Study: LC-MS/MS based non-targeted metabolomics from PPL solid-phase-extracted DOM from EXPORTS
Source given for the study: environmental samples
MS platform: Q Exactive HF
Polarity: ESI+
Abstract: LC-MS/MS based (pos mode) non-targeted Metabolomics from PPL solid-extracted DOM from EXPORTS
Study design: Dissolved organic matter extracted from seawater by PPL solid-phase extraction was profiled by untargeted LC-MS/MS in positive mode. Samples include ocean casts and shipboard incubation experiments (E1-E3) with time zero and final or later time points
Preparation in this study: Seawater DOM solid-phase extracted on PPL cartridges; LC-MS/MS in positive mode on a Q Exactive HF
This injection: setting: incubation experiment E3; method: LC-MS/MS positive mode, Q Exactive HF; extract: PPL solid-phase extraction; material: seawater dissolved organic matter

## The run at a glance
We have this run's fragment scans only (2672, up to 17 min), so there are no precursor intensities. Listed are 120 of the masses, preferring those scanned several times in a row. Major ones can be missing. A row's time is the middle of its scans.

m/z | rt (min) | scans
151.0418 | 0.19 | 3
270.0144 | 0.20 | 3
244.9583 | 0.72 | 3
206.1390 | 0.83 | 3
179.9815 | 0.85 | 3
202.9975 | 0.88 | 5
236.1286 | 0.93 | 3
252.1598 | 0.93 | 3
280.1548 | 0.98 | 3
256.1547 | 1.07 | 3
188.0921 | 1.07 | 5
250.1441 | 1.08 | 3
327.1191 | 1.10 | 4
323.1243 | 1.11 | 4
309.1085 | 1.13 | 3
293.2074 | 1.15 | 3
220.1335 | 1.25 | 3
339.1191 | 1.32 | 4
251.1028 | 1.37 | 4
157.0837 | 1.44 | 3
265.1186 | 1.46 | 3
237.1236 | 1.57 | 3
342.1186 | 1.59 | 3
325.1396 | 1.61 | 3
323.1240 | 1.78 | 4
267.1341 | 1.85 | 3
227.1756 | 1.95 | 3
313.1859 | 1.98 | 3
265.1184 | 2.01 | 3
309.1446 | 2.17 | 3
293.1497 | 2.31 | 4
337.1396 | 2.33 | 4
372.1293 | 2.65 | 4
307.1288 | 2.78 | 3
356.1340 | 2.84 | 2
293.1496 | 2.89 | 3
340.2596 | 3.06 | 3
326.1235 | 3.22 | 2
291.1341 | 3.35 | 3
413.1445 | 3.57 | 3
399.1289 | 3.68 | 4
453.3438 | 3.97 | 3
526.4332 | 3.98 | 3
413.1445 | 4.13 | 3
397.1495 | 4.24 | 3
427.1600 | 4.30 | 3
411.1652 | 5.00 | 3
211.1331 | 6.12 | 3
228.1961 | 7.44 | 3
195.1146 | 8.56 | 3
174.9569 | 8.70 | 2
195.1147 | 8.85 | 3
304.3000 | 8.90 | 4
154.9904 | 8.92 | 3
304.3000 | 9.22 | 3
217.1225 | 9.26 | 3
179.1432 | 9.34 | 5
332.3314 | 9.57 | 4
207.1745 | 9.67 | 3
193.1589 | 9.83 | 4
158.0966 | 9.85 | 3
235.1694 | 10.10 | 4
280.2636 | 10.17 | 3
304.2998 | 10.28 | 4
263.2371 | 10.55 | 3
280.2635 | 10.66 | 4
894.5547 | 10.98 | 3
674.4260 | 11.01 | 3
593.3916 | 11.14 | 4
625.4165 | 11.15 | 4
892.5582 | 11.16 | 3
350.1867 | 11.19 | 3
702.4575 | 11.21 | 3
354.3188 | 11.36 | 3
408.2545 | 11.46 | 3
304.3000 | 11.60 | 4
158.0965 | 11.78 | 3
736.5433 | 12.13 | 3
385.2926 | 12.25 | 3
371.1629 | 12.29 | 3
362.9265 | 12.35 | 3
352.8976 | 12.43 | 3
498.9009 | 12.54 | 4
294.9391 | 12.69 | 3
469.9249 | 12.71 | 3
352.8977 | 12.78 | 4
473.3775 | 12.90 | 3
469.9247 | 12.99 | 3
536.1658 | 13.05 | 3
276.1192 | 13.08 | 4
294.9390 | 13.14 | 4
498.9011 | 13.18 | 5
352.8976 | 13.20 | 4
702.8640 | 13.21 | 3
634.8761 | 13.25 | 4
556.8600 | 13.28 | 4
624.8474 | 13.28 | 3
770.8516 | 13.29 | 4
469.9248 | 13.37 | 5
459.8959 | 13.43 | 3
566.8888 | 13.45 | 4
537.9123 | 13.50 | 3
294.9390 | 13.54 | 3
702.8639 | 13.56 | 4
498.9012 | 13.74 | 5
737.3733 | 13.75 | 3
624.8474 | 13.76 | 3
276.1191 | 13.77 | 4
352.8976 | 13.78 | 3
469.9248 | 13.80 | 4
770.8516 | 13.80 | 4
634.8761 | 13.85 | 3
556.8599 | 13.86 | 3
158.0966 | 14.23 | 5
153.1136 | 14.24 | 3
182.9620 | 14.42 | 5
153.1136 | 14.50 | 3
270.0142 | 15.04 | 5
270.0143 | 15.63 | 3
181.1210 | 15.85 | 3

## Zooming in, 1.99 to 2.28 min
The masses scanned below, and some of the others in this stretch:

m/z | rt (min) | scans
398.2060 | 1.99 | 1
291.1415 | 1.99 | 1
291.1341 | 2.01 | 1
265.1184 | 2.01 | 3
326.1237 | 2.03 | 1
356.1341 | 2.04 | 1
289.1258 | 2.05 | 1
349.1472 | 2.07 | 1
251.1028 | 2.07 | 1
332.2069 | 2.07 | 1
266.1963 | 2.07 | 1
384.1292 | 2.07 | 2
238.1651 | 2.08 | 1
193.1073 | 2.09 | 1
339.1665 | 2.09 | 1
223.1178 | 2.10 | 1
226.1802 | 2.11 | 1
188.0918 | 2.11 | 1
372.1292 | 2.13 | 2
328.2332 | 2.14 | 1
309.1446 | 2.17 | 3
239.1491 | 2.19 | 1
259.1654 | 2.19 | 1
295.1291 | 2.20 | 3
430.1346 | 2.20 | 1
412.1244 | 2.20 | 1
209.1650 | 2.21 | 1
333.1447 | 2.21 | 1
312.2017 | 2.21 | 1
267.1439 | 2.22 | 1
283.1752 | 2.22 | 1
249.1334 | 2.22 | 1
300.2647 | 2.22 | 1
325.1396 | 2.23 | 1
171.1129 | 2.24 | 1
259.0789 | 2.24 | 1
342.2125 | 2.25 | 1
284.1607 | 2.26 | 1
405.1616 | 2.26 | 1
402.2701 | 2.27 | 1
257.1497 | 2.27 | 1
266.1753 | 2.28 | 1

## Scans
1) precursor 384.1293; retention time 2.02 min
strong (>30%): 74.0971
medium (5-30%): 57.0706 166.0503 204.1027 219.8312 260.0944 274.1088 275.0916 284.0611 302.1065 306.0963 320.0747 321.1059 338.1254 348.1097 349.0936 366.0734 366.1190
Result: Tentative composition C17H22NO9+. (p = 0.60).
Fragment ions:
  57.0706 C4H9+
  74.0971 C4H12N+
  166.0503 C8H8NO3+
  204.1027 C12H14NO2+
  274.1088 C15H16NO4+
  275.0916 C15H15O5+
  338.1254 C16H20NO7+ (CH2O2 lost)
  348.1097 C17H18NO7+ (2 H2O lost)
  349.0936 C17H17O8+ (H2O + NH3 lost)
  366.1190 C17H20NO8+ (H2O lost)

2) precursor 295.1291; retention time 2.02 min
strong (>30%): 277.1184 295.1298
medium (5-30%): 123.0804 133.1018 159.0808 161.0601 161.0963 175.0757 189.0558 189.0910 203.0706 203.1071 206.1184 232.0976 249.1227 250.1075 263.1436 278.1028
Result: Composition C14H19N2O5+; not identified further. (p = 0.97).
Fragment ions:
  123.0804 C8H11O+
  133.1018 C10H13+
  159.0808 C11H11O+
  161.0601 C10H9O2+
  161.0963 C11H13O+
  175.0757 C11H11O2+
  189.0558 C11H9O3+
  189.0910 C12H13O2+
  203.0706 C12H11O3+ (C2H8N2O2 lost)
  203.1071 C13H15O2+ (CH4N2O3 lost)
  206.1184 C12H16NO2+ (C2H3NO3 lost)
  232.0976 C13H14NO3+ (CH5NO2 lost)
  250.1075 C13H16NO4+ (CH3NO lost)
  277.1184 C14H17N2O4+ (H2O lost)
  278.1028 C14H16NO5+ (NH3 lost)
  295.1298 C14H19N2O5+ precursor
Possible structures for C14H18N2O5 [M+H]+ (probability):
  NC(=O)CCC(NC(Cc1ccccc1)C(=O)O)C(=O)O, p=0.15
  NC(=O)CCC(C(=O)O)N1C(=O)C2C3CCC(C3)C2C1=O, p=0.03
  Aspartame, COC(=O)C(Cc1ccccc1)NC(=O)C(N)CC(=O)O, p=0.03
  NC(=O)C(CCC(=O)O)N1C(=O)C2C3CCC(C3)C2C1=O, p=0.03
  other, p=0.76

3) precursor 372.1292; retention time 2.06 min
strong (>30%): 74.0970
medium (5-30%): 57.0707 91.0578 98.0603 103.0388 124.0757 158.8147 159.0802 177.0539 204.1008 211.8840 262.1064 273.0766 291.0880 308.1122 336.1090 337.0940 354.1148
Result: Ion C16H22NO9+, likely [M+H]+ of C16H21NO9; structure open. A better scan would help confirm this. (p = 0.78).
Fragment ions:
  57.0707 C4H9+
  74.0970 C4H12N+
  98.0603 C5H8NO+
  103.0388 C4H7O3+
  124.0757 C7H10NO+
  159.0802 C11H11O+
  273.0766 C15H13O5+
  291.0880 C15H15O6+
  336.1090 C16H18NO7+ (2 H2O lost)
  337.0940 C16H17O8+ (H2O + NH3 lost)

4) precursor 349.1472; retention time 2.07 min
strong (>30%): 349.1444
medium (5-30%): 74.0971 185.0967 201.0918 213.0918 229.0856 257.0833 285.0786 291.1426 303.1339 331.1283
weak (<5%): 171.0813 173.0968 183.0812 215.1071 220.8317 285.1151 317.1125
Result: Small ions: 74.0971 C4H12N+. No confident formula. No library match.

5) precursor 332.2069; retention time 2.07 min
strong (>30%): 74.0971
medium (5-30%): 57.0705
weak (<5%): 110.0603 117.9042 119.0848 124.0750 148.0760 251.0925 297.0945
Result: Candidate ion formulas, none certain: C16H30NO6+, score 0.77. Assuming C16H30NO6+: fragment formulas: 110.0603 C6H8NO+, 74.0971 C4H12N+, 57.0705 C4H9+. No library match.

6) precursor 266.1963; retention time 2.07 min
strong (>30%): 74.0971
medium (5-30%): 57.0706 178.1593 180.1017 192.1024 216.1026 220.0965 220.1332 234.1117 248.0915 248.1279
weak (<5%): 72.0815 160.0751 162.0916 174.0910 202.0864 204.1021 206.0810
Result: Tentative composition C12H28NO5+. This spectrum alone may not be enough to confirm it. (p = 0.66).
Fragment ions:
  57.0706 C4H9+

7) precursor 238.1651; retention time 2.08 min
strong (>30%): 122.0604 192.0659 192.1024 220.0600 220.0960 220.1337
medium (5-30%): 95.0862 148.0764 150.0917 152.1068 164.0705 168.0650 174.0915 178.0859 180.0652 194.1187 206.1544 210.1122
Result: No confident formula. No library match.

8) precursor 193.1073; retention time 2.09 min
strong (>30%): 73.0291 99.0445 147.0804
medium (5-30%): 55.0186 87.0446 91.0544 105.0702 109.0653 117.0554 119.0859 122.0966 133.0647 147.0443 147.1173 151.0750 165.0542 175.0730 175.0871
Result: Small ions: 122.0966 C8H12N+, 117.0554 C5H9O3+, 87.0446 C4H7O2+, 73.0291 C3H5O2+. No confident formula. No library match.

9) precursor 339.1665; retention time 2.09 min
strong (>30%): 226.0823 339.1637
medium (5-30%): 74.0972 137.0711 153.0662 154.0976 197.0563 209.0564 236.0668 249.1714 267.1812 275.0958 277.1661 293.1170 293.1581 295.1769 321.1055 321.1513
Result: Candidate ion formulas, none certain: C15H23N4O5+, score 0.66. If right, neutral C15H22N4O5, [M+H]+. Assuming C15H23N4O5+: assigned product ions: 295.1769 C14H23N4O3+, 277.1661 C14H21N4O2+, 249.1714 C13H21N4O+, 236.0668 C10H10N3O4+, 226.0823 C9H12N3O4+, 209.0564 C9H9N2O4+, 197.0563 C8H9N2O4+, 154.0976 C7H12N3O+, 153.0662 C7H9N2O2+, 137.0711 C7H9N2O+, 74.0972 C4H12N+. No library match.

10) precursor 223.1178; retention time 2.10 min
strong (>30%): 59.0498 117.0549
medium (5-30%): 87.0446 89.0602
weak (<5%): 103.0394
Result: Ion C9H19O6+, likely [M+H]+ of C9H18O6; structure open. (p = 0.97). Likely class: Carboxylic acids and derivatives.
Fragment ions:
  59.0498 C3H7O+
  87.0446 C4H7O2+
  89.0602 C4H9O2+
  117.0549 C5H9O3+
Possible structures for C9H18O6 [M+H]+ (probability):
  methyl 2-[2-[2-(2-hydroxyethoxy)ethoxy]ethoxy]acetate, COC(=O)COCCOCCOCCO, p=0.22
  2-[2-(2-hydroxyethoxy)ethoxy]ethyl 2-methoxyacetate, COCC(=O)OCCOCCOCCO, p=0.12
  other, p=0.66

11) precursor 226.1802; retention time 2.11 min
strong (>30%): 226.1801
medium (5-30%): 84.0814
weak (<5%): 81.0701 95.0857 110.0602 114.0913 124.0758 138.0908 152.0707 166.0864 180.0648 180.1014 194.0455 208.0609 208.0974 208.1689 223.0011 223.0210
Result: Tentative composition C13H24NO2+. (p = 0.84).
Fragment ions:
  84.0814 C5H10N+
  110.0602 C6H8NO+
  114.0913 C6H12NO+
  124.0758 C7H10NO+
  226.1801 C13H24NO2+ precursor

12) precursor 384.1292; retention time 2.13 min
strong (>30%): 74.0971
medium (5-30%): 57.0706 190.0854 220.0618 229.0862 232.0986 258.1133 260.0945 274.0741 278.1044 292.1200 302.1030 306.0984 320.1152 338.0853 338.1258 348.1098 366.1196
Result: Tentative composition C17H22NO9+. (p = 0.82).
Fragment ions:
  57.0706 C4H9+
  74.0971 C4H12N+
  220.0618 C11H10NO4+
  229.0862 C14H13O3+
  258.1133 C15H16NO3+
  302.1030 C16H16NO5+
  306.0984 C15H16NO6+ (C2H6O3 lost)
  348.1098 C17H18NO7+ (2 H2O lost)
  366.1196 C17H20NO8+ (H2O lost)

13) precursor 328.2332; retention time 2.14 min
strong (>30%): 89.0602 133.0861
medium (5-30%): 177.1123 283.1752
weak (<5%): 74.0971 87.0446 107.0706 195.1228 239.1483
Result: [M+NH4]+ of C14H30O7; best candidate, uncertain: CCOCCOCCOCCOCCOCCOCCO. (p = 0.62).
Fragment ions:
  89.0602 C4H9O2+
  133.0861 C6H13O3+
  177.1123 C8H17O4+
  283.1752 C12H27O7+ (C2H7N lost)
Possible structures for C14H30O7 [M+NH4]+ (probability):
  CCOCCOCCOCCOCCOCCOCCO, p=0.62
  other, p=0.38

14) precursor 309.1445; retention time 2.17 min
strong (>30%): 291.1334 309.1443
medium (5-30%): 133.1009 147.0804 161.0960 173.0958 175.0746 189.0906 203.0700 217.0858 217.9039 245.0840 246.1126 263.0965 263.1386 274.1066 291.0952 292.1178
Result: Composition C15H21N2O5+; not identified further. (p = 0.99).
Fragment ions:
  133.1009 C10H13+
  147.0804 C10H11O+
  161.0960 C11H13O+
  173.0958 C12H13O+
  203.0700 C12H11O3+
  217.0858 C13H13O3+ (C2H8N2O2 lost)
  246.1126 C14H16NO3+ (CH5NO2 lost)
  309.1443 C15H21N2O5+ precursor

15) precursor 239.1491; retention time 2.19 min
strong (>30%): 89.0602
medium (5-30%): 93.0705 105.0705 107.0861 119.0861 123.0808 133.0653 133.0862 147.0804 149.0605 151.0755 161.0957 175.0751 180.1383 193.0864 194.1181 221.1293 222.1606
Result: Small ions: 133.0862 C6H13O3+, 89.0602 C4H9O2+. Possible markers: 133.0862 (polyethylene glycol unit), 89.0602 (polyethylene glycol unit). Candidate ion formulas, none certain: C10H23O6+, score 0.43. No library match.

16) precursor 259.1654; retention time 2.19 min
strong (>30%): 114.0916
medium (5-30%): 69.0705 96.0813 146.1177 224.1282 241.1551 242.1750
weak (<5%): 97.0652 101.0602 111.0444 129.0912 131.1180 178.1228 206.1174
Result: Ion C12H23N2O4+, likely [M+H]+ of C12H22N2O4; structure open. (p = 0.96). Likely class: Fatty Acyls.
Fragment ions:
  69.0705 C5H9+
  96.0813 C6H10N+
  114.0916 C6H12NO+
  129.0912 C7H13O2+
  146.1177 C7H16NO2+
  224.1282 C12H18NO3+ (H2O + NH3 lost)
  241.1551 C12H21N2O3+ (H2O lost)

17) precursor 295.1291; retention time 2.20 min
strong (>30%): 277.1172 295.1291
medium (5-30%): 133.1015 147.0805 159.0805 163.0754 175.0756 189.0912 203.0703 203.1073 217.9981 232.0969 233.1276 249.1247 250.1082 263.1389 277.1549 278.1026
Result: Tentative composition C14H19N2O5+. (p = 0.87).
Fragment ions:
  133.1015 C10H13+
  147.0805 C10H11O+
  159.0805 C11H11O+
  163.0754 C10H11O2+
  175.0756 C11H11O2+
  189.0912 C12H13O2+
  203.0703 C12H11O3+ (C2H8N2O2 lost)
  203.1073 C13H15O2+ (CH4N2O3 lost)
  232.0969 C13H14NO3+ (CH5NO2 lost)
  249.1247 C13H17N2O3+ (CH2O2 lost)
  250.1082 C13H16NO4+ (CH3NO lost)
  278.1026 C14H16NO5+ (NH3 lost)
  295.1291 C14H19N2O5+ precursor

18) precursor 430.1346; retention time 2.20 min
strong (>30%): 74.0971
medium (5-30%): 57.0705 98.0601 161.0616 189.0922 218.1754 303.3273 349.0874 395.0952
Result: Tentative composition C22H25ClN3O2S+. A better scan would help confirm this. (p = 0.74).
Fragment ions:
  57.0705 C4H9+
  74.0971 C4H12N+
  98.0601 C5H8NO+
  189.0922 C12H13O2+

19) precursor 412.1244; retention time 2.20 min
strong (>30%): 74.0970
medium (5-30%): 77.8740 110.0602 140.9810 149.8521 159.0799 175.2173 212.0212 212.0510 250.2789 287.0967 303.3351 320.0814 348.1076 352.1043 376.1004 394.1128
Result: Tentative composition C22H23ClN3OS+. Another ion of the same compound would help confirm this. (p = 0.59).
Fragment ions:
  74.0970 C4H12N+
  110.0602 C6H8NO+
  348.1076 C18H21ClN2OS+•

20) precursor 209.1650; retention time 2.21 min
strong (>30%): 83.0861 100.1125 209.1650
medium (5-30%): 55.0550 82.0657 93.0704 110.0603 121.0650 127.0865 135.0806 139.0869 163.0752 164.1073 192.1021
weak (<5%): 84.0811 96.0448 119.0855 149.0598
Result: Composition C12H21N2O+; not identified further. (p = 1.00).
Fragment ions:
  55.0550 C4H7+
  82.0657 C5H8N+
  83.0861 C6H11+
  84.0811 C5H10N+
  93.0704 C7H9+
  96.0448 C5H6NO+
  100.1125 C6H14N+
  110.0603 C6H8NO+ (C6H13N lost)
  121.0650 C8H9O+ (C4H12N2 lost)
  127.0865 C6H11N2O+ (C6H10 lost)
  135.0806 C9H11O+ (C3H10N2 lost)
  139.0869 C7H11N2O+ (C5H10 lost)
  164.1073 C10H14NO+ (C2H7N lost)
  209.1650 C12H21N2O+ precursor

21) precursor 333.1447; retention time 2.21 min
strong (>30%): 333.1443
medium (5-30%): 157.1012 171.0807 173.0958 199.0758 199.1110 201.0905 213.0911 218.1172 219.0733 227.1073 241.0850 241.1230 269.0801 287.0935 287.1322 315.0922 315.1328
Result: Composition C17H21N2O5+; not identified further. A better scan would help confirm this.

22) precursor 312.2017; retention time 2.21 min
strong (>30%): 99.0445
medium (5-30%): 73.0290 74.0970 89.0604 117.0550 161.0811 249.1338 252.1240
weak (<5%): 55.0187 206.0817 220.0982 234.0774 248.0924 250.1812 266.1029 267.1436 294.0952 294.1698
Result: Candidate ion formulas, none certain: C13H30NO7+, score 0.56. Assuming C13H30NO7+: assigned ions: 249.1338 C11H21O6+, 161.0811 C7H13O4+, 117.0550 C5H9O3+, 99.0445 C5H7O2+, 89.0604 C4H9O2+, 73.0290 C3H5O2+. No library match.

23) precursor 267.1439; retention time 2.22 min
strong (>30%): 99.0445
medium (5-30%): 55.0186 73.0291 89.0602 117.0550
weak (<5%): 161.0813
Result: Ion C11H23O7+, likely [M+H]+ of C11H22O7; structure open. (p = 0.99).
Fragment ions:
  55.0186 C3H3O+
  73.0291 C3H5O2+
  89.0602 C4H9O2+
  99.0445 C5H7O2+
  117.0550 C5H9O3+
Possible structures for C11H22O7 [M+H]+ (probability):
  O=C(O)CCOCCOCCOCCOCCO (in silico), p=0.04
  O=C(CCO)OCCOCCOCCOCCO (in silico), p=0.03
  O=C(CCOCCO)OCCOCCOCCO (in silico), p=0.03
  other, p=0.90

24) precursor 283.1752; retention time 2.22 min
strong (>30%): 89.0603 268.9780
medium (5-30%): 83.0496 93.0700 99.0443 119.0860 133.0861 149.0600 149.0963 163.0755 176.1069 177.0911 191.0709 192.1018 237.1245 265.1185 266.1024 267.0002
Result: [M+H]+ of C12H26O7; best candidate, uncertain: Hexaethylene glycol, OCCOCCOCCOCCOCCOCCO. (p = 0.61).
Fragment ions:
  83.0496 C5H7O+
  89.0603 C4H9O2+
  93.0700 C7H9+
  99.0443 C5H7O2+
  119.0860 C9H11+
  133.0861 C6H13O3+
  149.0600 C9H9O2+
  149.0963 C10H13O+
Possible structures for C12H26O7 [M+H]+ (probability):
  Hexaethylene glycol, OCCOCCOCCOCCOCCOCCO, p=0.61
  COC(COCCOCCOCCOCCO)OC, p=0.05
  COCC(OC)OCCOCCOC(COC)OC, p=0.04
  other, p=0.30

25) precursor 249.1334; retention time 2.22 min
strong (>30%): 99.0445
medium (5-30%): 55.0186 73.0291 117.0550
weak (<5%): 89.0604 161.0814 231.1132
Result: Composition C11H21O6+; not identified further. (p = 0.99).
Fragment ions:
  55.0186 C3H3O+
  73.0291 C3H5O2+
  89.0604 C4H9O2+
  99.0445 C5H7O2+
  117.0550 C5H9O3+
Possible structures for C11H20O6 [M+H]+ (probability):
  2-[2-[2-(2-hydroxyethoxy)ethoxy]ethoxy]ethyl prop-2-enoate, C=CC(=O)OCCOCCOCCOCCO, p=0.23
  O=C1CCOCCOCCOCCOCCO1 (in silico), p=0.04
  other, p=0.73

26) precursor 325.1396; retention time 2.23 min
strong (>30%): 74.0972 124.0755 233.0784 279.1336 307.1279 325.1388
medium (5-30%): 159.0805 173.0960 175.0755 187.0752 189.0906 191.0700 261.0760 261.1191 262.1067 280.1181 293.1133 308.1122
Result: Composition C15H21N2O6+; not identified further. A better scan would help confirm this. (p = 0.95).
Fragment ions:
  74.0972 C4H12N+
  124.0755 C7H10NO+
  159.0805 C11H11O+
  173.0960 C12H13O+
  175.0755 C11H11O2+
  187.0752 C12H11O2+
  191.0700 C11H11O3+
  233.0784 C8H13N2O6+ (C7H8 lost)
  261.0760 C14H13O5+
  280.1181 C14H18NO5+ (CH3NO lost)
  293.1133 C14H17N2O5+ (CH4O lost)
  325.1388 C15H21N2O6+ precursor

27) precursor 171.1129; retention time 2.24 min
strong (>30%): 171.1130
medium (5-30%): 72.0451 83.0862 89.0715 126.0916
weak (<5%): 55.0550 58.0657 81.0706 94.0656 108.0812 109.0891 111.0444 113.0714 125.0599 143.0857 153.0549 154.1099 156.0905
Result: Composition C8H15N2O2+; not identified further. (p = 0.94).
Fragment ions:
  55.0550 C4H7+
  58.0657 C3H8N+
  72.0451 C3H6NO+ (C5H9NO lost)
  81.0706 C6H9+ (C2H6N2O2 lost)
  83.0862 C6H11+ (C2H4N2O2 lost)
  89.0715 C3H9N2O+ (C5H6O lost)
  94.0656 C6H8N+ (C2H7NO2 lost)
  108.0812 C7H10N+ (CH5NO2 lost)
  111.0444 C6H7O2+ (C2H8N2 lost)
  113.0714 C5H9N2O+ (C3H6O lost)
  125.0599 C7H9O2+ (CH6N2 lost)
  126.0916 C7H12NO+ (CH3NO lost)
  171.1130 C8H15N2O2+ precursor

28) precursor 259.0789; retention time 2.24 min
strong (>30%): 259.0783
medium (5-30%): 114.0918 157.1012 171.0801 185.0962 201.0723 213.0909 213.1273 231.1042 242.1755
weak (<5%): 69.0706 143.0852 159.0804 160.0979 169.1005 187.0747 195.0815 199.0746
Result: Small ions: 157.1012 C12H13+, 69.0706 C5H9+. No confident formula. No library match.

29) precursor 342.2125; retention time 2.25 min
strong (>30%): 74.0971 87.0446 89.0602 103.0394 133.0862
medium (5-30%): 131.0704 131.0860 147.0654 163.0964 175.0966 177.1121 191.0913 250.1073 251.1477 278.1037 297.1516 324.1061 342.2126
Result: Tentative composition C14H32NO8+. (p = 0.85).
Fragment ions:
  87.0446 C4H7O2+
  89.0602 C4H9O2+
  103.0394 C4H7O3+
  131.0704 C6H11O3+
  131.0860 C10H11+
  133.0862 C6H13O3+
  147.0654 C6H11O4+
  163.0964 C7H15O4+
  175.0966 C8H15O4+
  177.1121 C8H17O4+
  342.2126 C14H32NO8+ precursor

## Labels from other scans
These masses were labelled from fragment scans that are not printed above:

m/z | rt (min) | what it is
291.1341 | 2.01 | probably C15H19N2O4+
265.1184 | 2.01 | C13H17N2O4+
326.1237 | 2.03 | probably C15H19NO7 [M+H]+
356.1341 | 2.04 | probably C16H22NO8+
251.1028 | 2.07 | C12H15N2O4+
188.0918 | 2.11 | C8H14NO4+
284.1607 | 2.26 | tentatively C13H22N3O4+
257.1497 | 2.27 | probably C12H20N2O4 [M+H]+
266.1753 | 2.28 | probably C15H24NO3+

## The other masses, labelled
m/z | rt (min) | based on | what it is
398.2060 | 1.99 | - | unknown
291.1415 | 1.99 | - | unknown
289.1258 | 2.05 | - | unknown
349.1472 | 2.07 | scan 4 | unknown
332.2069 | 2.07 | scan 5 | unknown
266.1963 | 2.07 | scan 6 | tentatively C12H28NO5+
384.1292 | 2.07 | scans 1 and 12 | tentatively C17H22NO9+
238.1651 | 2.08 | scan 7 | unknown
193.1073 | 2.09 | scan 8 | unknown
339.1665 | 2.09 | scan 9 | unknown
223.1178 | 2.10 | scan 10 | probably C9H18O6 [M+H]+, in a PEG-type series, so probably a contaminant
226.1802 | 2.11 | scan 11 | tentatively C13H24NO2+
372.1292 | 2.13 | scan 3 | probably C16H21NO9 [M+H]+
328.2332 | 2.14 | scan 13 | tentatively CCOCCOCCOCCOCCOCCOCCO, C14H30O7 [M+NH4]+, usually a lab contaminant
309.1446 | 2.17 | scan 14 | C15H21N2O5+
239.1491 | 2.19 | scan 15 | unknown
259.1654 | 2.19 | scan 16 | probably C12H22N2O4 [M+H]+
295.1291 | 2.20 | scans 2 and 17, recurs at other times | C14H19N2O5+ (perhaps background, or a peak's tail)
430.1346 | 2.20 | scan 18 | tentatively C22H25ClN3O2S+
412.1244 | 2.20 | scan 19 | tentatively C22H23ClN3OS+
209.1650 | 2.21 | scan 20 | C12H21N2O+
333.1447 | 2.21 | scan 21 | probably C17H21N2O5+
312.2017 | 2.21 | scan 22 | unknown
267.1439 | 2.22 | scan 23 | probably C11H22O7 [M+H]+, in a PEG-type series, so probably a contaminant
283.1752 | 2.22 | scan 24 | tentatively Hexaethylene glycol, C12H26O7 [M+H]+, usually a lab contaminant
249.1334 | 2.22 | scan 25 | C11H21O6+
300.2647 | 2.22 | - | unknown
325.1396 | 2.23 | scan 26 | probably C15H21N2O6+
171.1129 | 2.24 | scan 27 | C8H15N2O2+
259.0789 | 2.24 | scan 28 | unknown
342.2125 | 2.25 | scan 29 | tentatively C14H32NO8+, in a PEG-type series, so probably a contaminant
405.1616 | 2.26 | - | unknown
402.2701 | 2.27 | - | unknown